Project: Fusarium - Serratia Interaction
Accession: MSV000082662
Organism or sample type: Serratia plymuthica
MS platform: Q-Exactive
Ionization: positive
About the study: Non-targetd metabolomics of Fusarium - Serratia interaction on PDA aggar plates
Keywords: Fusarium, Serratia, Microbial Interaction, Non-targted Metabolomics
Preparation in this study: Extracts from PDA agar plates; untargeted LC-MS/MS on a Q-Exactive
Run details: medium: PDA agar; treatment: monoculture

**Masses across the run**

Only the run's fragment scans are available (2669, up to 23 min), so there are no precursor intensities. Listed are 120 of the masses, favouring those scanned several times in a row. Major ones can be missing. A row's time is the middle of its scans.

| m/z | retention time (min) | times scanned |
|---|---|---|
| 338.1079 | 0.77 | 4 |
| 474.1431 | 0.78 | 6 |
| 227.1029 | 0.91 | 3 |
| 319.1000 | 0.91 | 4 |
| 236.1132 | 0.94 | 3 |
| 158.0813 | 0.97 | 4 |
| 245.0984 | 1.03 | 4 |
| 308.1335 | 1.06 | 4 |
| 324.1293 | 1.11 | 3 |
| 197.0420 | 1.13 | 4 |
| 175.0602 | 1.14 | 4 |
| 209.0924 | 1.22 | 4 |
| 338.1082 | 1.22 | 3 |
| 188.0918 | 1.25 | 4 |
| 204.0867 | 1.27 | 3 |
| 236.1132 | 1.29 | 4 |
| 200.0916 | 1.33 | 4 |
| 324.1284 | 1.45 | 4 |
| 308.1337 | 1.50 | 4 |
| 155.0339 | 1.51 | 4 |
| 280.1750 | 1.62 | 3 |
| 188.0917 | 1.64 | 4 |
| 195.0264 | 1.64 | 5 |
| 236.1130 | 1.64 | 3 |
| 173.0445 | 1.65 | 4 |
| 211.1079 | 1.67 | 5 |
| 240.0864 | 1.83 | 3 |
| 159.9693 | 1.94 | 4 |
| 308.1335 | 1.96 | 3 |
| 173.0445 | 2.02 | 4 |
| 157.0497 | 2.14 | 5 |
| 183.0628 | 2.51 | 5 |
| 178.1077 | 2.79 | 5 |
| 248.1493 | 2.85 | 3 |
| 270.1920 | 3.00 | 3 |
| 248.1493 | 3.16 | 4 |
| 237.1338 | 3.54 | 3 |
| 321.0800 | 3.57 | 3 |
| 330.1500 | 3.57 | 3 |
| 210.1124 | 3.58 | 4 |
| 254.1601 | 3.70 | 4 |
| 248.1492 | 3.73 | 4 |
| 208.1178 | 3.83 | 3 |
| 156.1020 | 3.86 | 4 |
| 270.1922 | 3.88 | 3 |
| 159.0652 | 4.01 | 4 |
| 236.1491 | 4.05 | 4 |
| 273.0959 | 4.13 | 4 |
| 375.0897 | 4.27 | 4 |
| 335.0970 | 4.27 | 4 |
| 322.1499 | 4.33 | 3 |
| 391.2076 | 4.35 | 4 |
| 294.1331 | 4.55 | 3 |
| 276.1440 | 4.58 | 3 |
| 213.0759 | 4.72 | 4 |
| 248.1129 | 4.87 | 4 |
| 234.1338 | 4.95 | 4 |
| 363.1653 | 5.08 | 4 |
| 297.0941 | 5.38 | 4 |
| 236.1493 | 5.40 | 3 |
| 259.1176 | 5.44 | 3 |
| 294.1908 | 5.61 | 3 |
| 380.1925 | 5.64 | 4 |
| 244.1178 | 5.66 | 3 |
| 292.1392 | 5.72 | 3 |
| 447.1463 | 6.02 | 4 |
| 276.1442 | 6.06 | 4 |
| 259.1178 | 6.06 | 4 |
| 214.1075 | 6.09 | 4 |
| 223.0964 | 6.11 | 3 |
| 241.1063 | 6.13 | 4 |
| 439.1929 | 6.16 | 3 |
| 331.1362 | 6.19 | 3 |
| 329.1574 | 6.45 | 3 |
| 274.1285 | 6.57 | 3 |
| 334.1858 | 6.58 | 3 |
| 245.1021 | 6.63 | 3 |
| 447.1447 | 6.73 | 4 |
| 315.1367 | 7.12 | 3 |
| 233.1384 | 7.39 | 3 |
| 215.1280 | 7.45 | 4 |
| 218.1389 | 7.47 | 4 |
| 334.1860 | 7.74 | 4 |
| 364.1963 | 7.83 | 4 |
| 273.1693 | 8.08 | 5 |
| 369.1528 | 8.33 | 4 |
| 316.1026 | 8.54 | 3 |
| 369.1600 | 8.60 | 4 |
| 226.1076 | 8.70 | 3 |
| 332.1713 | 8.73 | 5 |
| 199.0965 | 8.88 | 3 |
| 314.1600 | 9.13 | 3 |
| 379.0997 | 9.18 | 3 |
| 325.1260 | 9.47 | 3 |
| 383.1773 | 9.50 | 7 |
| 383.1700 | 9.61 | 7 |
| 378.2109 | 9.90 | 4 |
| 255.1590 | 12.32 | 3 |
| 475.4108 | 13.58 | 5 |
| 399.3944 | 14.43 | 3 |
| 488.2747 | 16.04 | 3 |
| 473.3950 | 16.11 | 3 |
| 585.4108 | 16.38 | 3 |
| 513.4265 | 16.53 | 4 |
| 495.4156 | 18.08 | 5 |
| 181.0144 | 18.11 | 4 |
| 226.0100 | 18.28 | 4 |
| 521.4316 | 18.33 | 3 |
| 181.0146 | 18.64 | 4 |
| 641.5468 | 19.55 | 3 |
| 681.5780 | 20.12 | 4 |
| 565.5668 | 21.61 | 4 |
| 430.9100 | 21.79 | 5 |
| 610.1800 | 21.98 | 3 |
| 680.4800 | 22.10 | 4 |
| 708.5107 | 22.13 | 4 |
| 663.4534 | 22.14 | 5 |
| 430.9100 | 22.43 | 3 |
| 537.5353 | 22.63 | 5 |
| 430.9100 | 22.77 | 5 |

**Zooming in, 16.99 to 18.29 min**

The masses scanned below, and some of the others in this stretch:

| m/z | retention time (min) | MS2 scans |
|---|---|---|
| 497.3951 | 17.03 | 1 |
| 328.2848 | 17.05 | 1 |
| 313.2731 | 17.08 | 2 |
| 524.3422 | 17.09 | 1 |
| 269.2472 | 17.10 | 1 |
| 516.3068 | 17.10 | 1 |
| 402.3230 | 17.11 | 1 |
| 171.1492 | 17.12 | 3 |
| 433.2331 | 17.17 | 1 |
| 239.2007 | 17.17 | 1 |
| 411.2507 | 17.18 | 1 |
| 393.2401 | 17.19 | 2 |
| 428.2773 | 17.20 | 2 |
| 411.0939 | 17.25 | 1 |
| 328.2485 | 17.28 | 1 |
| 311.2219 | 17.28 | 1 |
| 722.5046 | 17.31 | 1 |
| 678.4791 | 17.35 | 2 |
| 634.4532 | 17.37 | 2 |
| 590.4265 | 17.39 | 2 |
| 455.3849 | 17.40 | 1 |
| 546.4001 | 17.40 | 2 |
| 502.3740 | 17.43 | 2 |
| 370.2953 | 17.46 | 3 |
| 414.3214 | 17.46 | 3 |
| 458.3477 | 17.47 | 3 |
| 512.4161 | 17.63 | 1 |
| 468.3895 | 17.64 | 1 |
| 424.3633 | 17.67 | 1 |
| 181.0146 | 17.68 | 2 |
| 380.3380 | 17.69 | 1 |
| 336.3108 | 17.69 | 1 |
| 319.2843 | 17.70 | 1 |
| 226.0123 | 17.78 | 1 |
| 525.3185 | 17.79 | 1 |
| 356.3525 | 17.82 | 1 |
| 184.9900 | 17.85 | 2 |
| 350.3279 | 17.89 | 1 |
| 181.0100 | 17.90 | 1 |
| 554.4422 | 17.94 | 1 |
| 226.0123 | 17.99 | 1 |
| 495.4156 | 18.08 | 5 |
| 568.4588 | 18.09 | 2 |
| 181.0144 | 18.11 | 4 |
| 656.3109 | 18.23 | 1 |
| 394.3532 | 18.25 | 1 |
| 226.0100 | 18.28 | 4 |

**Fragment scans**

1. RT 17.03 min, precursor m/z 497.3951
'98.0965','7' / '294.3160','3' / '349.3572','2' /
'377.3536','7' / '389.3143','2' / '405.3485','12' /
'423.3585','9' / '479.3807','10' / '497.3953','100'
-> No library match. Formula: undetermined. Precursor loses C8H13NO5 to 294.3160. By mass alone: 98.0965 C6H12N+.

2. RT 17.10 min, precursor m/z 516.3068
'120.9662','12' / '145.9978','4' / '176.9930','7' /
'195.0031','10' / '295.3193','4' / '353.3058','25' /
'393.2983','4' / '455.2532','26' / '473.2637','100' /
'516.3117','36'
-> Ion C24H48NNaO7P+, likely [M+Na]+ of C24H48NO7P; structure open. Estimated probability 1.00. Likely class: Glycerophospholipids.
Peak formulas, by exact mass: 176.9930 C3H7NaO5P+; 195.0031 C3H9NaO6P+; 353.3058 C22H41O3+; 393.2983 C22H42NaO4+; 455.2532 C22H41NaO6P+ (C2H7NO lost); 473.2637 C22H43NaO7P+ (C2H5N lost); 516.3117 precursor

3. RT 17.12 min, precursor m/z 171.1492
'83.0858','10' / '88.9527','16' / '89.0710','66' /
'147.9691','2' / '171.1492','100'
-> Ion C9H19N2O+, likely [M+H]+ of C9H18N2O; structure open. Estimated probability 0.93.
Peak formulas, by exact mass: 83.0858 C6H11+ (C3H8N2O lost); 89.0710 C3H9N2O+ (C6H10 lost); 171.1492 precursor
Candidates for C9H18N2O [M+H]+, with the chance of each: 8% 2-amino-N-cyclohexylpropanamide, CC(N)C(=O)NC1CCCCC1; 4% 2-(methylamino)-N-(1-methylcyclopentyl)acetamide, CNCC(=O)NC1(C)CCCC1; 4% 1-Cyclohexyl-3-ethylurea, CCNC(=O)NC1CCCCC1; 84% something else

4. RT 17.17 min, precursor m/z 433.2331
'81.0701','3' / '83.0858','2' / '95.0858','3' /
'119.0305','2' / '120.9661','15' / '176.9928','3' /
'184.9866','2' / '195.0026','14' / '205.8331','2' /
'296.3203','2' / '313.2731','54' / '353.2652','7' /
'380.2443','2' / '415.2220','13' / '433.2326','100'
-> Composition C19H39NaO7P+; not identified further.

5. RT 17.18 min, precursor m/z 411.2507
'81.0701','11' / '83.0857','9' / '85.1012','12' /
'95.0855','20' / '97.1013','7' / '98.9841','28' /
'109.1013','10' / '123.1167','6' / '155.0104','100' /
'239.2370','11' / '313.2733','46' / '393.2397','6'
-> Probably LPA 16:0, C19H39O7P, as [M+H]+. Estimated probability 0.76.
Peak formulas, by exact mass: 81.0701 C6H9+; 83.0857 C6H11+; 85.1012 C6H13+; 95.0855 C7H11+; 97.1013 C7H13+; 98.9841 H4O4P+; 109.1013 C8H13+; 123.1167 C9H15+; 155.0104 C3H8O5P+; 239.2370 C16H31O+; 313.2733 C19H37O3+ (H3PO4 lost); 393.2397 C19H38O6P+ (H2O lost)

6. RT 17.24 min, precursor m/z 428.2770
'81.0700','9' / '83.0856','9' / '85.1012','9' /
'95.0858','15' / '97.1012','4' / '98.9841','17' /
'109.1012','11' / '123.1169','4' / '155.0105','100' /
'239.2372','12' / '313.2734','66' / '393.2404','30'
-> Elutes with scan 5, and the two masses fit one molecule, C19H39O7P, as [M+H]+ there and [M+NH4]+ here. Probably LPA 16:0, C19H39O7P, as [M+NH4]+. Estimated probability 0.79.
Peak formulas, by exact mass: 81.0700 C6H9+; 83.0856 C6H11+; 85.1012 C6H13+; 95.0858 C7H11+; 98.9841 H4O4P+; 109.1012 C8H13+; 123.1169 C9H15+; 155.0105 C3H8O5P+; 239.2372 C16H31O+; 393.2404 C19H38O6P+ (H2O + NH3 lost)

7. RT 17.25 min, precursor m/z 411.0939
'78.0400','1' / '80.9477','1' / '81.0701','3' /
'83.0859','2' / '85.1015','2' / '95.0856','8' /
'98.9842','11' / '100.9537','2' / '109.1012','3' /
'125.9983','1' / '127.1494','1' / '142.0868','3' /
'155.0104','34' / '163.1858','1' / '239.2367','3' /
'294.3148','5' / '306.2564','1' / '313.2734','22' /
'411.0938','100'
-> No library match. Formula: undetermined. By mass alone: 142.0868 C7H12NO2+, 109.1012 C8H13+, 95.0856 C7H11+, 85.1015 C6H13+, 81.0701 C6H9+.

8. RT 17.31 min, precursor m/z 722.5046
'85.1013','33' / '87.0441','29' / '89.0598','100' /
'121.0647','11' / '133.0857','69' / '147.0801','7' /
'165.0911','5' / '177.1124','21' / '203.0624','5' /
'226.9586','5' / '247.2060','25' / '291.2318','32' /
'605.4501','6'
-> Tentatively CCCCCCCCCc1ccc(OCCOCCOCCOCCOCCOCCOCCOCCOCCOCCOCCO)cc1 or a related isomer (C37H68O12, [M+NH4]+). Estimated probability 0.52. Likely class: Phenol ethers.
Peak formulas, by exact mass: 85.1013 C6H13+; 87.0441 C4H7O2+; 89.0598 C4H9O2+; 121.0647 C8H9O+; 133.0857 C6H13O3+; 147.0801 C10H11O+; 165.0911 C10H13O2+; 177.1124 C8H17O4+; 247.2060 C17H27O+; 291.2318 C19H31O2+
Candidates for C37H68O12 [M+NH4]+, with the chance of each: 37% CCCCCCCCCc1ccc(OCCOCCOCCOCCOCCOCCOCCOCCOCCOCCOCCO)cc1; 11% CCCCCCC(C)(C)c1ccc(OCCOCCOCCOCCOCCOCCOCCOCCOCCOCCOCCO)cc1; 6% CCC(C)CCC(CC)c1ccc(OCCOCCOCCOCCOCCOCCOCCOCCOCCOCCOCCO)cc1; 46% something else

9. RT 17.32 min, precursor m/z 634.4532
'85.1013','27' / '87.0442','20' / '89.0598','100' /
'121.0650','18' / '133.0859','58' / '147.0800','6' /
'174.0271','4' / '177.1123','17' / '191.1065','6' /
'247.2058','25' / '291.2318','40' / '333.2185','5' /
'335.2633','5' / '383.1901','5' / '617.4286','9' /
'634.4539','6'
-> C33H60O10, [M+NH4]+: Nonoxynol-9 or an isomer (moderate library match). CCCCCCCCCc1ccc(OCCOCCOCCOCCOCCOCCOCCOCCOCCO)cc1. Belongs to Phenol ethers.
Peak formulas, by exact mass: 85.1013 C6H13+; 87.0442 C4H7O2+; 89.0598 C4H9O2+; 121.0650 C8H9O+; 133.0859 C6H13O3+; 147.0800 C10H11O+; 177.1123 C8H17O4+; 191.1065 C12H15O2+; 247.2058 C17H27O+; 291.2318 C19H31O2+; 617.4286 C33H61O10+ (NH3 lost); 634.4539 precursor

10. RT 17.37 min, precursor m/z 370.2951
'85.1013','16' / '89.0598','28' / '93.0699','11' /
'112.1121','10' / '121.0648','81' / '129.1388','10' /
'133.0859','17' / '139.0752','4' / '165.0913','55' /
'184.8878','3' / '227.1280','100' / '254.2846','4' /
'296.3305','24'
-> Composition C21H40NO4+; not identified further. Estimated probability 1.00. Likely class: Phenol ethers.
Peak formulas, by exact mass: 85.1013 C6H13+; 93.0699 C7H9+; 121.0648 C8H9O+; 165.0913 C10H13O2+; 227.1280 C12H19O4+

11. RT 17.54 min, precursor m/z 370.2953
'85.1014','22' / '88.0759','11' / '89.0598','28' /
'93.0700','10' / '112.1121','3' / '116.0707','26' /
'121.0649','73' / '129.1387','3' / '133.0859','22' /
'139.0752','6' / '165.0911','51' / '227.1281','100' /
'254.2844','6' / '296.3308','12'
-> Composition C21H40NO4+; not identified further. Estimated probability 1.00. Likely class: Phenol ethers.
Peak formulas, by exact mass: 85.1014 C6H13+; 93.0700 C7H9+; 121.0649 C8H9O+; 139.0752 C8H11O2+; 165.0911 C10H13O2+; 227.1281 C12H19O4+; 254.2844 C17H36N+

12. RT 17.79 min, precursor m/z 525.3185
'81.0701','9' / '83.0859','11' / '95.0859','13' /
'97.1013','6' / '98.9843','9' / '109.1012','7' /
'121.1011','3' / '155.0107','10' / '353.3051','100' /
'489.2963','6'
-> A weak lead: LPG 19:1, C25H49O9P, [M+H]+. Estimated probability 0.58.
Peak formulas, by exact mass: 81.0701 C6H9+; 83.0859 C6H11+; 95.0859 C7H11+; 97.1013 C7H13+; 98.9843 H4O4P+; 109.1012 C8H13+; 155.0107 C3H8O5P+; 353.3051 C22H41O3+; 489.2963 C25H46O7P+ (2 H2O lost)

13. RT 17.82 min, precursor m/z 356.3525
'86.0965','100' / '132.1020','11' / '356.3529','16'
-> Ion C22H46NO2+, likely [M+H]+ of C22H45NO2; structure open. Estimated probability 0.99. Likely class: Carboxylic acids and derivatives.
Peak formulas, by exact mass: 86.0965 C5H12N+; 132.1020 C6H14NO2+; 356.3529 precursor

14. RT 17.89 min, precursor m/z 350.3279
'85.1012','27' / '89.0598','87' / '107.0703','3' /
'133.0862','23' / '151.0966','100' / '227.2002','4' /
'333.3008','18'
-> Tentatively 2-[2-(2-tridecoxyethoxy)ethoxy]ethanol, CCCCCCCCCCCCCOCCOCCOCCO or a related isomer (C19H40O4, [M+NH4]+). Estimated probability 0.57. Likely class: Organooxygen compounds.
Peak formulas, by exact mass: 85.1012 C6H13+; 151.0966 C6H15O4+; 333.3008 C19H41O4+ (NH3 lost)

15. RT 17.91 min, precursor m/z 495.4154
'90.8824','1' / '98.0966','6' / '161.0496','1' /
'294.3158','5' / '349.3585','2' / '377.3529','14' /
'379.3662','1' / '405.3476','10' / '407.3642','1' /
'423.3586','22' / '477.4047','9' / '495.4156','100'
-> Composition C29H55N2O4+; not identified further. Estimated probability 0.98.
Peak formulas, by exact mass: 98.0966 C6H12N+; 294.3158 C20H40N+; 349.3585 C23H45N2+; 377.3529 C24H45N2O+; 405.3476 C25H45N2O2+ (C4H10O2 lost); 407.3642 C25H47N2O2+ (C4H8O2 lost); 423.3586 C25H47N2O3+ (C4H8O lost); 477.4047 C29H53N2O3+ (H2O lost); 495.4156 precursor

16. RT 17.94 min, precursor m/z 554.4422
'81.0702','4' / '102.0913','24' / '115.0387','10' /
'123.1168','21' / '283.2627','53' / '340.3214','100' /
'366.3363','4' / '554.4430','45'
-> Composition C32H60NO6+; not identified further. Estimated probability 0.96. Likely class: Fatty Acyls.
Peak formulas, by exact mass: 81.0702 C6H9+; 102.0913 C5H12NO+; 115.0387 C5H7O3+; 123.1168 C9H15+; 283.2627 C18H35O2+; 340.3214 C21H42NO2+; 554.4430 precursor

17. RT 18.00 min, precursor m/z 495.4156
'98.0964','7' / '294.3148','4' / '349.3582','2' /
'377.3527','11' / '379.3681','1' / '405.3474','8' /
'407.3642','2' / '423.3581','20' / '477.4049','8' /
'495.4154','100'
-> Composition C29H55N2O4+; not identified further. Estimated probability 0.98.
Peak formulas, by exact mass: 98.0964 C6H12N+; 294.3148 C20H40N+; 349.3582 C23H45N2+; 377.3527 C24H45N2O+; 379.3681 C24H47N2O+; 405.3474 C25H45N2O2+ (C4H10O2 lost); 407.3642 C25H47N2O2+ (C4H8O2 lost); 423.3581 C25H47N2O3+ (C4H8O lost); 477.4049 C29H53N2O3+ (H2O lost); 495.4154 precursor

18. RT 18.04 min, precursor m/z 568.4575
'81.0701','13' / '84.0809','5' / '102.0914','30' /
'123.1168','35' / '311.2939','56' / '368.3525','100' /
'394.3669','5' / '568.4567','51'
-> Composition C33H62NO6+; not identified further. Estimated probability 0.99. Likely class: Fatty Acyls.
Peak formulas, by exact mass: 81.0701 C6H9+; 84.0809 C5H10N+; 102.0914 C5H12NO+; 123.1168 C9H15+; 311.2939 C20H39O2+; 368.3525 C23H46NO2+; 394.3669 C25H48NO2+; 568.4567 precursor

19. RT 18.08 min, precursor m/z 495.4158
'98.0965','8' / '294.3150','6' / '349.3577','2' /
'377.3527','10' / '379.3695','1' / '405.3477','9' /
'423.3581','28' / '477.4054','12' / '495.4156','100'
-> Composition C29H55N2O4+; not identified further. Estimated probability 0.98.
Peak formulas, by exact mass: 98.0965 C6H12N+; 294.3150 C20H40N+; 349.3577 C23H45N2+; 377.3527 C24H45N2O+; 379.3695 C24H47N2O+; 405.3477 C25H45N2O2+ (C4H10O2 lost); 423.3581 C25H47N2O3+ (C4H8O lost); 477.4054 C29H53N2O3+ (H2O lost); 495.4156 precursor

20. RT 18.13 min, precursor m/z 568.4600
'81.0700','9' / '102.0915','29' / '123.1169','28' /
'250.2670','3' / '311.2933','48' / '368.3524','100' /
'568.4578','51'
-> Ion C33H62NO6+, likely [M+H]+ of C33H61NO6; structure open. Estimated probability 0.97. Likely class: Fatty Acyls.
Peak formulas, by exact mass: 81.0700 C6H9+; 102.0915 C5H12NO+; 123.1169 C9H15+; 311.2933 C20H39O2+; 368.3524 C23H46NO2+; 568.4578 precursor
Candidates for C33H61NO6 [M+H]+, with the chance of each: 22% CCCCCCCCCCCCCCCCCC(=O)OCCN1C(C)(C)CC(OC(=O)CCC(=O)O)CC1(C)C (in silico); 78% something else

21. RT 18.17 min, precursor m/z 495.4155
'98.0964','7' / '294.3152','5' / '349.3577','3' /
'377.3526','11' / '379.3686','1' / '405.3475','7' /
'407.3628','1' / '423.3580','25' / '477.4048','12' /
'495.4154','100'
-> Composition C29H55N2O4+; not identified further. Estimated probability 0.98.
Peak formulas, by exact mass: 98.0964 C6H12N+; 294.3152 C20H40N+; 349.3577 C23H45N2+; 377.3526 C24H45N2O+; 379.3686 C24H47N2O+; 405.3475 C25H45N2O2+ (C4H10O2 lost); 423.3580 C25H47N2O3+ (C4H8O lost); 477.4048 C29H53N2O3+ (H2O lost); 495.4154 precursor

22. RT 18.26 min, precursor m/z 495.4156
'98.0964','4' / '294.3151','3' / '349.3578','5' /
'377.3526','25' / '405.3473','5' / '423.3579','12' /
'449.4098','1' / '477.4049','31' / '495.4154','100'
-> Composition C29H55N2O4+; not identified further. Estimated probability 0.98.
Peak formulas, by exact mass: 98.0964 C6H12N+; 294.3151 C20H40N+; 349.3578 C23H45N2+; 377.3526 C24H45N2O+; 405.3473 C25H45N2O2+ (C4H10O2 lost); 423.3579 C25H47N2O3+ (C4H8O lost); 477.4049 C29H53N2O3+ (H2O lost); 495.4154 precursor

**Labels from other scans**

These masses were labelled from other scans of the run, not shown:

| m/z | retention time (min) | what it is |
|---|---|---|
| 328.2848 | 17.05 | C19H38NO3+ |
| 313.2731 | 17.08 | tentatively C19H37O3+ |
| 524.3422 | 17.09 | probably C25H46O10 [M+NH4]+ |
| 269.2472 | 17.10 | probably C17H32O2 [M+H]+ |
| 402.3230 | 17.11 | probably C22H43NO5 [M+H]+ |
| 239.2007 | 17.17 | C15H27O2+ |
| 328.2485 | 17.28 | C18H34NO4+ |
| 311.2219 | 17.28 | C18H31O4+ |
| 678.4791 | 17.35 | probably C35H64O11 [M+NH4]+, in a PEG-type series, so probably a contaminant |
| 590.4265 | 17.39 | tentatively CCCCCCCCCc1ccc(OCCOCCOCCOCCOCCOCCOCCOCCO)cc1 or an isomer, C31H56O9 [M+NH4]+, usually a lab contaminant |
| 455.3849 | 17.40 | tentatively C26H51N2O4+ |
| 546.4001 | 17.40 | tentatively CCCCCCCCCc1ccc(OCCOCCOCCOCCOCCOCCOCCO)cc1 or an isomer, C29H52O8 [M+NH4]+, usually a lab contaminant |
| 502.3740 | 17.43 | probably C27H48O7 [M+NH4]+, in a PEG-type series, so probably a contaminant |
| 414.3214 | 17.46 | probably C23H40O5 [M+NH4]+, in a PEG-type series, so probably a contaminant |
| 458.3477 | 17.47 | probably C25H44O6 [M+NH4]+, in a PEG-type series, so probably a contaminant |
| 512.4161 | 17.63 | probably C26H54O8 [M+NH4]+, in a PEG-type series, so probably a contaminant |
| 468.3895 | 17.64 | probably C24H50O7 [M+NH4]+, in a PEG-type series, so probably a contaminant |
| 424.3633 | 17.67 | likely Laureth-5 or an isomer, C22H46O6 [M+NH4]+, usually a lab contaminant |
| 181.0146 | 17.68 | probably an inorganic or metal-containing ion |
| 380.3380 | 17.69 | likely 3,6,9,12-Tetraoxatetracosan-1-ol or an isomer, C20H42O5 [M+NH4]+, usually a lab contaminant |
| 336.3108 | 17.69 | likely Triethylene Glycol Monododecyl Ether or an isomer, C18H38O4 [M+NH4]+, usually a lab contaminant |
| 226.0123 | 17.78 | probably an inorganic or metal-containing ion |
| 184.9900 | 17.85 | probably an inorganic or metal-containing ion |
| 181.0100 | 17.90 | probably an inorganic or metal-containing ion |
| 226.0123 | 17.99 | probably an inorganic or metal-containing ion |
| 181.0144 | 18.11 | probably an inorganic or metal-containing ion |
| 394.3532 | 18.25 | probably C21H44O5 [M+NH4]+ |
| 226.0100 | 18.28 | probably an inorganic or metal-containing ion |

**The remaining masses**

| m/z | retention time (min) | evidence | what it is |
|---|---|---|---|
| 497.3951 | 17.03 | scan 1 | unknown |
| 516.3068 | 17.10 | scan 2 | probably C24H48NO7P [M+Na]+ |
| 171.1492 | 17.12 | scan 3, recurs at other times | probably C9H18N2O [M+H]+ (perhaps background, or a peak's tail) |
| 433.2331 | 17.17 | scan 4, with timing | probably [M+Na]+ of the molecule that gives 411.2507 (likely LPA 16:0) |
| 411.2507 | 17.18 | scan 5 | likely LPA 16:0, C19H39O7P [M+H]+ |
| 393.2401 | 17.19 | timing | probably [M+H-H2O]+ of the molecule that gives 411.2507 (likely LPA 16:0) |
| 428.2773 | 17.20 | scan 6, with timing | probably [M+NH4]+ of the molecule that gives 411.2507 (likely LPA 16:0) |
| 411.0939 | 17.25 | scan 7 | unknown |
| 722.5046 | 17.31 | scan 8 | tentatively CCCCCCCCCc1ccc(OCCOCCOCCOCCOCCOCCOCCOCCOCCOCCOCCO)cc1 or an isomer, C37H68O12 [M+NH4]+, usually a lab contaminant |
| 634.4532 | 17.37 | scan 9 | tentatively Nonoxynol-9 or an isomer, C33H60O10 [M+NH4]+, usually a lab contaminant |
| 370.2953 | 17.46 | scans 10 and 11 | C21H40NO4+, in a PEG-type series, so probably a contaminant |
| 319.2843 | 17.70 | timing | probably [M+H]+ of the molecule that gives 336.3108 (likely Triethylene Glycol Monododecyl Ether or an isomer), usually a lab contaminant |
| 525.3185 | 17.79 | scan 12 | tentatively LPG 19:1, C25H49O9P [M+H]+ |
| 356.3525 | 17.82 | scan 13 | probably C22H45NO2 [M+H]+ |
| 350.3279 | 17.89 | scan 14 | tentatively 2-[2-(2-tridecoxyethoxy)ethoxy]ethanol or an isomer, C19H40O4 [M+NH4]+, usually a lab contaminant |
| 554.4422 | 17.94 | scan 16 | C32H60NO6+ |
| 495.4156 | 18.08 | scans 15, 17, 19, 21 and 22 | C29H55N2O4+ |
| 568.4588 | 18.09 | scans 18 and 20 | probably C33H61NO6 [M+H]+ |
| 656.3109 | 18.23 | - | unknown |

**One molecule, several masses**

- At 17.18 min, 4 masses probably come from one molecule, likely LPA 16:0 (C19H39O7P): 411.2507 [M+H]+, 433.2331 [M+Na]+, 428.2773 [M+NH4]+ and 393.2401 [M+H-H2O]+.
- At 17.69 min, 2 masses probably come from one molecule, likely Triethylene Glycol Monododecyl Ether or an isomer (C18H38O4), usually a lab contaminant: 336.3108 [M+NH4]+ and 319.2843 [M+H]+.